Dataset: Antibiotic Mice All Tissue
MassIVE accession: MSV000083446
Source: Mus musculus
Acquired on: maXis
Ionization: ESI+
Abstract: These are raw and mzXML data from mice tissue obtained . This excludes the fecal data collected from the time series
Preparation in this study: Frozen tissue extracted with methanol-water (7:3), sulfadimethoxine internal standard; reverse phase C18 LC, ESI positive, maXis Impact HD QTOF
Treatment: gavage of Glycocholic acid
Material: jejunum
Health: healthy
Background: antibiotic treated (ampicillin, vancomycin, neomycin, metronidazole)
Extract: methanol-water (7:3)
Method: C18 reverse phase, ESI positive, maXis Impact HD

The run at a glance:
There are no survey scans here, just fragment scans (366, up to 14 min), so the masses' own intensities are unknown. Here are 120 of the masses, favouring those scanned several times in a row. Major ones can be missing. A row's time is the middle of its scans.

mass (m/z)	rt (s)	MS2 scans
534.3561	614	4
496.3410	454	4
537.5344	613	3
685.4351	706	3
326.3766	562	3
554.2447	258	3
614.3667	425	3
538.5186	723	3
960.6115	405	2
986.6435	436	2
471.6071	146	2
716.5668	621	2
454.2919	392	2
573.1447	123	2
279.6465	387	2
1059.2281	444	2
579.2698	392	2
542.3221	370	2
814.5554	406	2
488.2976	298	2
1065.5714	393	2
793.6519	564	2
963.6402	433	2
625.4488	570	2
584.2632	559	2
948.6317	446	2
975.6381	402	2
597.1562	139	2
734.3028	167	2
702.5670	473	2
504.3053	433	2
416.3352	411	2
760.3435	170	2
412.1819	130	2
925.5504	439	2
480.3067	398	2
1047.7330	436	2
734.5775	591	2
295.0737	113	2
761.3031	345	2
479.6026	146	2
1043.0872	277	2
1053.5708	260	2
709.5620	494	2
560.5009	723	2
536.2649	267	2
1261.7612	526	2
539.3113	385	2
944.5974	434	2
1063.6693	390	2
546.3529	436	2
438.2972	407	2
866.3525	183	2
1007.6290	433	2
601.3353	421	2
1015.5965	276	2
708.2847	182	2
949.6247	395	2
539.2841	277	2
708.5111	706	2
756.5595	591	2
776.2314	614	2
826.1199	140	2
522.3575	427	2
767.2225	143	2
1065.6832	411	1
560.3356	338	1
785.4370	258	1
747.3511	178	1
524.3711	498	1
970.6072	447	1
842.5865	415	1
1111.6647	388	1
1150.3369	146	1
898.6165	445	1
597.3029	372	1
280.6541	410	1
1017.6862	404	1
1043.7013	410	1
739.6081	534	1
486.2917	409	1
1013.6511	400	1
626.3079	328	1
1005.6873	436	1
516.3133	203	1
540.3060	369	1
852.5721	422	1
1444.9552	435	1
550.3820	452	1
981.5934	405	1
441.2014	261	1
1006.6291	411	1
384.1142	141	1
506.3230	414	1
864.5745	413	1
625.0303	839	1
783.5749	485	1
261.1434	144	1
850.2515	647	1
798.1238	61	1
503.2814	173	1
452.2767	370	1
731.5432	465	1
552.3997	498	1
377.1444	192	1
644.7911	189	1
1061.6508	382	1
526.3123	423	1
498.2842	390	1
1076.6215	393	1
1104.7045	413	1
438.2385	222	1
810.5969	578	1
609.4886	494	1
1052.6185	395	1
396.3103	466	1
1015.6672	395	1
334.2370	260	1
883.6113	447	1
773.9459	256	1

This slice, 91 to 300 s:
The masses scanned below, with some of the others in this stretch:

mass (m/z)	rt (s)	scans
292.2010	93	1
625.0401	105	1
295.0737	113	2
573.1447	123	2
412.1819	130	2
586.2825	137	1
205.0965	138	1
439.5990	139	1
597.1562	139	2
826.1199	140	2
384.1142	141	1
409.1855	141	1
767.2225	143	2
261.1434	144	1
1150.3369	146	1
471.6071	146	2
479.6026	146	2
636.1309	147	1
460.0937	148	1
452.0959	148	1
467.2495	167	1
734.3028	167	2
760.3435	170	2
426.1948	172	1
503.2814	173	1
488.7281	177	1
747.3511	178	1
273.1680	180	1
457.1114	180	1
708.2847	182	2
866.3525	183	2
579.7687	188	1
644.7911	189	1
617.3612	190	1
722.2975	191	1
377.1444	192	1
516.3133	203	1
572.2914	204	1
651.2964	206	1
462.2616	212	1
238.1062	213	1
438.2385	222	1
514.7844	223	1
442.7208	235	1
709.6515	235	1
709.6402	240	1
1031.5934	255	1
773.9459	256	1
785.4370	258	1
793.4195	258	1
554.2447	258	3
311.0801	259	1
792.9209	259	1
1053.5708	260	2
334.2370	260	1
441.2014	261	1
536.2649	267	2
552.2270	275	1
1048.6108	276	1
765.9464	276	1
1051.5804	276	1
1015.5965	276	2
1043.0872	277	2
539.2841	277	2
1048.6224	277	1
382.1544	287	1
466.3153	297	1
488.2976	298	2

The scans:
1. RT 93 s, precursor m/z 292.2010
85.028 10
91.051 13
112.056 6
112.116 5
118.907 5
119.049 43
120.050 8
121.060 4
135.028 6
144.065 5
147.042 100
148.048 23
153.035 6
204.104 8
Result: Fragments with one fitting formula: 85.028 C4H5O2+. Tentative formulas, best first: C16H26N3O2+, score 0.10.

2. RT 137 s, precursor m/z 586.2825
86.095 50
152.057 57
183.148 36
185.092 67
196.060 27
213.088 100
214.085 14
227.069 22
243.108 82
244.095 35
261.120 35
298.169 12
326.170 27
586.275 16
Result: Ion C24H40N7O10+, likely [M+H]+ of C24H39N7O10; structure open. Estimated probability 0.92. Likely class: Polypeptides. This scan alone may not settle the call.
Candidates for C24H39N7O10 [M+H]+, with the chance of each:
CC(C)CC(NC(=O)C1CCCN1C(=O)C(N)CC(=O)O)C(=O)NC(CCC(N)=O)C(=O)NC(CC(N)=O)C(=O)O (in silico), p=10%
not listed, p=90%
Assigned peaks:
86.095: C5H12N+
152.057: C5H6N5O+
183.148: C10H19N2O+
185.092: C8H13N2O3+
261.120: C9H17N4O5+
298.169: C16H20N5O+
326.170: C15H24N3O5+

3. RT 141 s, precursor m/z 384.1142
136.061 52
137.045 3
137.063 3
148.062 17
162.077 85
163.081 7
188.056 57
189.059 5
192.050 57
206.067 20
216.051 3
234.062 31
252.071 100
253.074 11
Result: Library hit: S-N6-succinyladenosine; C14H17N5O8; [M+H]+; O=C(O)CC(Nc1ncnc2c1ncn2C1OC(CO)C(O)C1O)C(=O)O. (Purine nucleosides)

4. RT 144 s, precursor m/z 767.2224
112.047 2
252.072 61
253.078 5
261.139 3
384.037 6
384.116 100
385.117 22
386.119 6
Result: Comes out with scan 3, and together they fit one molecule, C14H17N5O8, as [M+H]+ there and [2M+H]+ here. [2M+H]+ of C14H17N5O8, probably S-N6-succinyladenosine, O=C(O)CC(Nc1ncnc2c1ncn2C1OC(CO)C(O)C1O)C(=O)O. Another ion of the same compound would help confirm this. Estimated probability 0.75.

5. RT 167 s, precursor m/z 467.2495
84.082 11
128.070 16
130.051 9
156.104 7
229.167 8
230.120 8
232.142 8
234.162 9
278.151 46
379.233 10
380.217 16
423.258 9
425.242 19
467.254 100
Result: Tentative composition C22H35N4O7+. This spectrum alone may not be enough to confirm it. Estimated probability 0.52.
Assigned peaks:
84.082: C5H10N+
128.070: C6H10NO2+
130.051: C5H8NO3+
278.151: C14H20N3O3+ loss of C8H15NO4
379.233: C19H31N4O4+ loss of C3H4O3
380.217: C19H30N3O5+ loss of C3H5NO2
423.258: C21H35N4O5+ loss of CO2
425.242: C20H33N4O6+ loss of C2H2O
467.254: C22H35N4O7+ (precursor)

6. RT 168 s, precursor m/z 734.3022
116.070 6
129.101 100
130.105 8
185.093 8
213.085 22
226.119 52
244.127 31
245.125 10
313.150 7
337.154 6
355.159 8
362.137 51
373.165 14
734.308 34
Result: Ion C29H48N7O13S+, likely [M+H]+ of C29H47N7O13S; structure open. Estimated probability 0.91.
Assigned peaks:
116.070: C5H10NO2+
129.101: C6H13N2O+
185.093: C8H13N2O3+
226.119: C10H16N3O3+
244.127: C5H18N5O6+
734.308: C29H48N7O13S+ (precursor)

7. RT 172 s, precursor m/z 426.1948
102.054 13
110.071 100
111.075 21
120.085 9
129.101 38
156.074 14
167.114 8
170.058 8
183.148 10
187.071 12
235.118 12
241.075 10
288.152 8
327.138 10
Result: Fragments with one fitting formula: 102.054 C4H8NO2+.

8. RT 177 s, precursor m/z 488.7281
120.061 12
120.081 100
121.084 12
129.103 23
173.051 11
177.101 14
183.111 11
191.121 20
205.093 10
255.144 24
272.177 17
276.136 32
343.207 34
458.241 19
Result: Fragments with one fitting formula: 129.103 C6H13N2O+, 120.081 C8H10N+. Commonly read as 120.081 (phenylalanine immonium), though other structures fit.

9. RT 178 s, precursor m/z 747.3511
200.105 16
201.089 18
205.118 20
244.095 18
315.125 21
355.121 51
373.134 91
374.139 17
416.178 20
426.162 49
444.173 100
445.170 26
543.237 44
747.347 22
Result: No annotation.

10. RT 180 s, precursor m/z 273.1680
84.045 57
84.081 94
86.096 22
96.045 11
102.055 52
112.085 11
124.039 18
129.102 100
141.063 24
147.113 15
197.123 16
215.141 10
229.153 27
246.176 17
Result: Fragments with one fitting formula: 86.096 C5H12N+, 84.081 C5H10N+, 84.045 C4H6NO+. Commonly read as 86.096 (leucine or isoleucine immonium), 84.081 (lysine or pipecolate immonium), 84.045 (glutamate or glutamine fragment), though other structures fit.

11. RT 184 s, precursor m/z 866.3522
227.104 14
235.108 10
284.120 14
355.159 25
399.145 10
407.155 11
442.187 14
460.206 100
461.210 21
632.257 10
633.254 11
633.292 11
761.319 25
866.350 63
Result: Tentative composition C36H52N9O16+. Estimated probability 0.68.
Candidates for C36H51N9O16 [M+H]+, with the chance of each:
CC(NC(=O)CNC(=O)C(CCC(=O)O)NC(=O)C1CCCN1C(=O)C(CC(=O)O)NC(=O)CNC(=O)C(C)NC(=O)C(N)Cc1ccc(O)cc1)C(=O)NC(CO)C(=O)O (in silico), p=12%
not listed, p=88%
Assigned peaks:
235.108: C12H15N2O3+
761.319: C31H49N6O16+ loss of C5H3N3
866.350: C36H52N9O16+ (precursor)

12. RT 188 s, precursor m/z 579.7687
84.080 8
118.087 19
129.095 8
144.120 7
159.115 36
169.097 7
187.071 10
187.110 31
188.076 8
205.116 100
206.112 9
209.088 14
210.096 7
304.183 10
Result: Fragments with one fitting formula: 118.087 C5H12NO2+, 84.080 C5H10N+.

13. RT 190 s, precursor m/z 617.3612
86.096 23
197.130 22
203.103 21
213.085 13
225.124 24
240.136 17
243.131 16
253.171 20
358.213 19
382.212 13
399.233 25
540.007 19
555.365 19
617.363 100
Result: Tentative composition C31H49N6O7+. This spectrum alone may not be enough to confirm it. Estimated probability 0.64.
Candidates for C31H48N6O7 [M+H]+, with the chance of each:
CC(C)CC(N)C(=O)N1CCCC1C(=O)N1CCCC1C(=O)N1CCCC1C(=O)N1CCCC1C(=O)N1CCCC1C(=O)O, p=13%
CCC(C)C(N)C(=O)N1CCCC1C(=O)N1CCCC1C(=O)N1CCCC1C(=O)N1CCCC1C(=O)N1CCCC1C(=O)O (in silico), p=7%
not listed, p=80%
Assigned peaks:
86.096: C5H12N+
197.130: C15H17+
225.124: C11H17N2O3+
243.131: C6H19N4O6+
253.171: C17H21N2+
358.213: C20H28N3O3+
382.212: C22H28N3O3+
555.365: C30H47N6O4+ loss of CH2O3
617.363: C31H49N6O7+ (precursor)

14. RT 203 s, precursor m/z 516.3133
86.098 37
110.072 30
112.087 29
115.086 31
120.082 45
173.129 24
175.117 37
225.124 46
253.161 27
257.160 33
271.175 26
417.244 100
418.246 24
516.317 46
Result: Ion C22H42N7O7+, likely [M+H]+ of C22H41N7O7; structure open. This scan alone may not settle the call. Estimated probability 0.83.
Assigned peaks:
86.098: C5H12N+
112.087: C5H10N3+
115.086: C5H11N2O+
120.082: C8H10N+
173.129: C8H17N2O2+
225.124: C11H17N2O3+
253.161: C7H21N6O4+
257.160: C11H21N4O3+
271.175: C12H23N4O3+
417.244: C17H33N6O6+ loss of C5H9NO
516.317: C22H42N7O7+ (precursor)

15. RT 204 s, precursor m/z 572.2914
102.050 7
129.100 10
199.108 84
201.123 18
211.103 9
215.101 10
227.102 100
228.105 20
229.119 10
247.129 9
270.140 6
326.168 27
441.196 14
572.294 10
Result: Tentative composition C25H42N5O10+. Estimated probability 0.54.
Assigned peaks:
199.108: C9H15N2O3+
201.123: C9H17N2O3+
211.103: C5H15N4O5+
215.101: C9H15N2O4+
227.102: C10H15N2O4+
229.119: C10H17N2O4+
247.129: C10H19N2O5+
270.140: C7H20N5O6+
441.196: C19H29N4O8+ loss of C6H13NO2
572.294: C25H42N5O10+ (precursor)

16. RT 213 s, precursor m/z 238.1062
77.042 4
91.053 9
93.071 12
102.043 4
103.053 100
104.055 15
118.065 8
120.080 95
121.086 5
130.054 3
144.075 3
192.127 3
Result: [M+H]+ of C12H15NO4, probably N-lactoyl-phenylalanine, CC(O)C(=O)NC(Cc1ccccc1)C(=O)O. Estimated probability 0.88. Likely class: Carboxylic acids and derivatives.
Candidates for C12H15NO4 [M+H]+, with the chance of each:
N-lactoyl-phenylalanine, CC(O)C(=O)NC(Cc1ccccc1)C(=O)O, p=88%
not listed, p=12%
Assigned peaks:
91.053: C7H7+ benzyl/tropylium
93.071: C7H9+ (piece *Cc1ccccc1)
103.053: C8H7+ loss of C4H9NO4
118.065: C8H8N+ loss of C4H8O4
120.080: C8H10N+ phenylalanine immonium

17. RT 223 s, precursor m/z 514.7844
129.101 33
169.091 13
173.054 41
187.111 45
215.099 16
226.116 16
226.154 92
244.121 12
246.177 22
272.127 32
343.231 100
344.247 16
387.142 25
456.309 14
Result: Unassigned.

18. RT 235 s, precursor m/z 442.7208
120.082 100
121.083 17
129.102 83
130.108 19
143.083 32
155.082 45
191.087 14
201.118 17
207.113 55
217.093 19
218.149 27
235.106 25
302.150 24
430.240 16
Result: No confident match or formula.

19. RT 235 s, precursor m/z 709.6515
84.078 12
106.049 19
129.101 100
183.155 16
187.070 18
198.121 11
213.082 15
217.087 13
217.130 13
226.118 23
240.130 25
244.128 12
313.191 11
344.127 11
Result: Fragments with one fitting formula: 106.049 C3H8NO3+.

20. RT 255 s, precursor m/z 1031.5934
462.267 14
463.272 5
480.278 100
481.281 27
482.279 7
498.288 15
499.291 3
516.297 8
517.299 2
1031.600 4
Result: The ion is C52H91N2O14S2+. Estimated probability 1.00. Likely class: Steroids and steroid derivatives.

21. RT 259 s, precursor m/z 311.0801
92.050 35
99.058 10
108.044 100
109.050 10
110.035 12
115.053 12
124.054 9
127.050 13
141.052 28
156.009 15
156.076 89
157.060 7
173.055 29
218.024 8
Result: [M+H]+ of C12H14N4O4S. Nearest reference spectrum Sulfadimethoxine, S(=O)(=O)(Nc1cc(OC)nc(OC)n1)c1ccc(N)cc1; the fit is partial, so an isomer is as likely. Could also be Sulfadoxine (COc1ncnc(NS(=O)(=O)c2ccc(N)cc2)c1OC). Compound class: Benzenoids > Benzene and substituted derivatives.
Assigned peaks:
92.050: C6H6N+
108.044: C6H6NO+
127.050: C5H7N2O2+ loss of C7H8N2O2S
156.076: C6H10N3O2+ loss of C6H5NO2S
173.055: C6H9N2O4+ loss of C6H6N2S
218.024: C6H8N3O4S+ loss of C6H7N

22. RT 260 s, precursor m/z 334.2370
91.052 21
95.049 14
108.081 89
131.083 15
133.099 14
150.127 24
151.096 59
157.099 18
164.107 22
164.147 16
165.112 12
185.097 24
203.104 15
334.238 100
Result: Tentative composition C20H32NO3+.

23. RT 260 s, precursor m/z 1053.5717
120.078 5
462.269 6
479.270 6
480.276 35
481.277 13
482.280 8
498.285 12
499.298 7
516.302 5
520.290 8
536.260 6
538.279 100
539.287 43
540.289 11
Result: The ion is C52H90N2NaO14S2+. Much of the strong signal is not assigned to this ion.

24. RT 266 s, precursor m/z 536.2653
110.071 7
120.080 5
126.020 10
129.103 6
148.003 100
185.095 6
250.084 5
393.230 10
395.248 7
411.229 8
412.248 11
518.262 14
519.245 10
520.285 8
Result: Ion C26H43NNaO7S+, likely [M+Na]+ of C26H43NO7S; structure open. Estimated probability 0.90. Likely class: Steroids and steroid derivatives. This scan alone may not settle the call.
Candidates for C26H43NO7S [M+Na]+, with the chance of each:
CC(CCC(=O)NCCS(=O)(=O)O)C1CCC2C3C(OO)C=C4CC(O)CCC4(C)C3CCC12C (in silico), p=6%
7-oxo-taurodeoxycholate, CC(CCC(=O)NCCS(=O)(=O)O)C1CCC2C3C(=O)CC4CC(O)CCC4(C)C3CC(O)C12C, p=5%
CC(CCC(=O)NCCS(=O)(=O)O)C1CCC2C3C(O)C(=O)C4CC(O)CCC4(C)C3CCC12C (in silico), p=5%
not listed, p=84%
Assigned peaks:
120.080: C8H10N+
126.020: C5H4NO3+
393.230: C19H37O6S+ loss of C7H6NNaO

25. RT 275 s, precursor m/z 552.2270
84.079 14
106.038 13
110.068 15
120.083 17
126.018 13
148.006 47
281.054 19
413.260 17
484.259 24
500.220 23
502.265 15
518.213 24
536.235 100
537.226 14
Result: Tentative formulas, best first: C20H40N3NaO11P+, score 0.10.

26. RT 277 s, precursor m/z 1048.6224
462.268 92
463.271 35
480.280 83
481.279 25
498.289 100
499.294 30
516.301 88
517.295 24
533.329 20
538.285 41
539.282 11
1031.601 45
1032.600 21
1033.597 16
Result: The ion is C52H94N3O14S2+. Another ion of the same compound would help confirm this. Estimated probability 0.91.

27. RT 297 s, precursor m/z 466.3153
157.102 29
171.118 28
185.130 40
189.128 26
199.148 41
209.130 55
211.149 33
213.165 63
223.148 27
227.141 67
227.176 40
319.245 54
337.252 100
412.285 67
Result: [M+H]+ of C26H43NO6; best candidate, uncertain: glycocholic acid, CC(CCC(=O)NCC(=O)O)C1CCC2C3C(O)CC4CC(O)CCC4(C)C3CC(O)C12C. Estimated probability 0.64. Likely class: Steroids and steroid derivatives.
Candidates for C26H43NO6 [M+H]+, with the chance of each:
glycocholic acid, CC(CCC(=O)NCC(=O)O)C1CCC2C3C(O)CC4CC(O)CCC4(C)C3CC(O)C12C, p=64%
CC(CCC(=O)NCC(=O)O)C1CCC2C3(O)CCC4CC(O)CCC4(C)C3CC(O)C12C, p=7%
CC(CCC(=O)NCC(=O)O)C1CCC2C3C(O)CC4CC(O)CCC4(C)C3CC(C)C12O, p=4%
not listed, p=25%
Assigned peaks:
157.102: C12H13+
171.118: C13H15+
189.128: C13H17O+
199.148: C15H19+
209.130: C16H17+
211.149: C16H19+
213.165: C16H21+
223.148: C17H19+
319.245: C17H35O5+ loss of C9H9NO
337.252: C24H33O+
412.285: C26H38NO3+ loss of 3 H2O

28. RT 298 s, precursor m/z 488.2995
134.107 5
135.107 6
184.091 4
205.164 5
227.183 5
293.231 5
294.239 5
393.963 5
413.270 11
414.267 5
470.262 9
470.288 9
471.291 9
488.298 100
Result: Elutes with scan 27, and the two masses fit one molecule, C26H43NO6, as [M+H]+ there and [M+Na]+ here. [M+Na]+ of C26H43NO6; a weak lead is glycocholic acid, CC(CCC(=O)NCC(=O)O)C1CCC2C3C(O)CC4CC(O)CCC4(C)C3CC(O)C12C or something close to it. Estimated probability 0.55. Likely class: Steroids and steroid derivatives. This scan alone may not settle the call.
Assigned peaks:
293.231: C15H33O5+ loss of C11H10NNaO
294.239: C16H33NNaO2+ loss of C10H10O4
413.270: C26H37O4+
414.267: C25H36NO4+
470.288: C26H41NNaO5+ loss of H2O
488.298: C26H43NNaO6+ (precursor)

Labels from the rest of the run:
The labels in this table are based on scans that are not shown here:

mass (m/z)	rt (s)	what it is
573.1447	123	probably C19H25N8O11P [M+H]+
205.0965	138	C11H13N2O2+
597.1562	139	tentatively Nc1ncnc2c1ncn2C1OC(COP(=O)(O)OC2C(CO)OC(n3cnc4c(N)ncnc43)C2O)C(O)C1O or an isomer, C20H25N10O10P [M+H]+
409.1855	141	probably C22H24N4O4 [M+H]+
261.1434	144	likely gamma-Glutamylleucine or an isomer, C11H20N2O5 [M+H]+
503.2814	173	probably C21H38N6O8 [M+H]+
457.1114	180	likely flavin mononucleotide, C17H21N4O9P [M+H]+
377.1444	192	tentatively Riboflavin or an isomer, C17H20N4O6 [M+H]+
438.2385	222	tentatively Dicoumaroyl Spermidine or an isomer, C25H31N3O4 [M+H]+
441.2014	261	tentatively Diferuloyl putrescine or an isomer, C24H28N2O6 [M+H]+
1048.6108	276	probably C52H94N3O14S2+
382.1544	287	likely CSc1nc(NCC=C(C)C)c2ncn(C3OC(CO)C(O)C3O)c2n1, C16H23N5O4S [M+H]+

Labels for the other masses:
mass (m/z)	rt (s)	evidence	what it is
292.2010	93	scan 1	unlabelled
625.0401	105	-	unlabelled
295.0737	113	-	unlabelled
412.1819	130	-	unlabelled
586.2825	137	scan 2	probably C24H39N7O10 [M+H]+
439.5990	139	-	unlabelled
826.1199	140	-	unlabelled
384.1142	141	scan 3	putatively S-N6-succinyladenosine, C14H17N5O8 [M+H]+
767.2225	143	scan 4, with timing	probably [2M+H]+ of the molecule that gives 384.1142 (putatively S-N6-succinyladenosine)
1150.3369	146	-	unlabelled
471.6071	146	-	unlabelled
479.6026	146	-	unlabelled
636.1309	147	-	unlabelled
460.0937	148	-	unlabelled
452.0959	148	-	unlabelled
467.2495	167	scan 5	tentatively C22H35N4O7+
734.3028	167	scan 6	probably C29H47N7O13S [M+H]+
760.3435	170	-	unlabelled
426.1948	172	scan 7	unlabelled
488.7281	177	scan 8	unlabelled
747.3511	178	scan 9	unlabelled
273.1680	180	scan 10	unlabelled
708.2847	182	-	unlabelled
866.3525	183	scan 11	tentatively C36H52N9O16+
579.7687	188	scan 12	unlabelled
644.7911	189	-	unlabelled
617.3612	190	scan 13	tentatively C31H49N6O7+
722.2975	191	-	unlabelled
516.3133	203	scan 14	probably C22H41N7O7 [M+H]+
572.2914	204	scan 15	tentatively C25H42N5O10+
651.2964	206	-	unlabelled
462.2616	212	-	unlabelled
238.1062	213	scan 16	likely N-lactoyl-phenylalanine, C12H15NO4 [M+H]+
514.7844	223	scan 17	unlabelled
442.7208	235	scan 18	unlabelled
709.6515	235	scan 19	unlabelled
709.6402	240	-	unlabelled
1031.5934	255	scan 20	C52H91N2O14S2+
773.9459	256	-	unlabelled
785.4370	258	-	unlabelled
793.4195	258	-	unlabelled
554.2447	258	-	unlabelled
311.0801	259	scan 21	tentatively Sulfadimethoxine or an isomer, C12H14N4O4S [M+H]+, often an added standard
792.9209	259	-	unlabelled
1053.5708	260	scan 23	probably C52H90N2NaO14S2+ (the spectrum may be mixed)
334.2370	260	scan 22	tentatively C20H32NO3+
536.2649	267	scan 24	probably C26H43NO7S [M+Na]+
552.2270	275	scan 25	unlabelled
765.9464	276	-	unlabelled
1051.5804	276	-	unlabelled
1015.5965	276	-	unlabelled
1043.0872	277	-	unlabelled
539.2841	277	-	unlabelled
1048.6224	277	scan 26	probably C52H94N3O14S2+
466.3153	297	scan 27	tentatively glycocholic acid, C26H43NO6 [M+H]+
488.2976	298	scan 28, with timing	probably [M+Na]+ of the molecule that gives 466.3153 (tentatively glycocholic acid)

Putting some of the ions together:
- At 141 s, 2 masses probably come from one molecule, putatively S-N6-succinyladenosine (C14H17N5O8): 384.1142 [M+H]+ and 767.2225 [2M+H]+.
- At 297 s, 2 masses probably come from one molecule, tentatively glycocholic acid (C26H43NO6): 466.3153 [M+H]+ and 488.2976 [M+Na]+.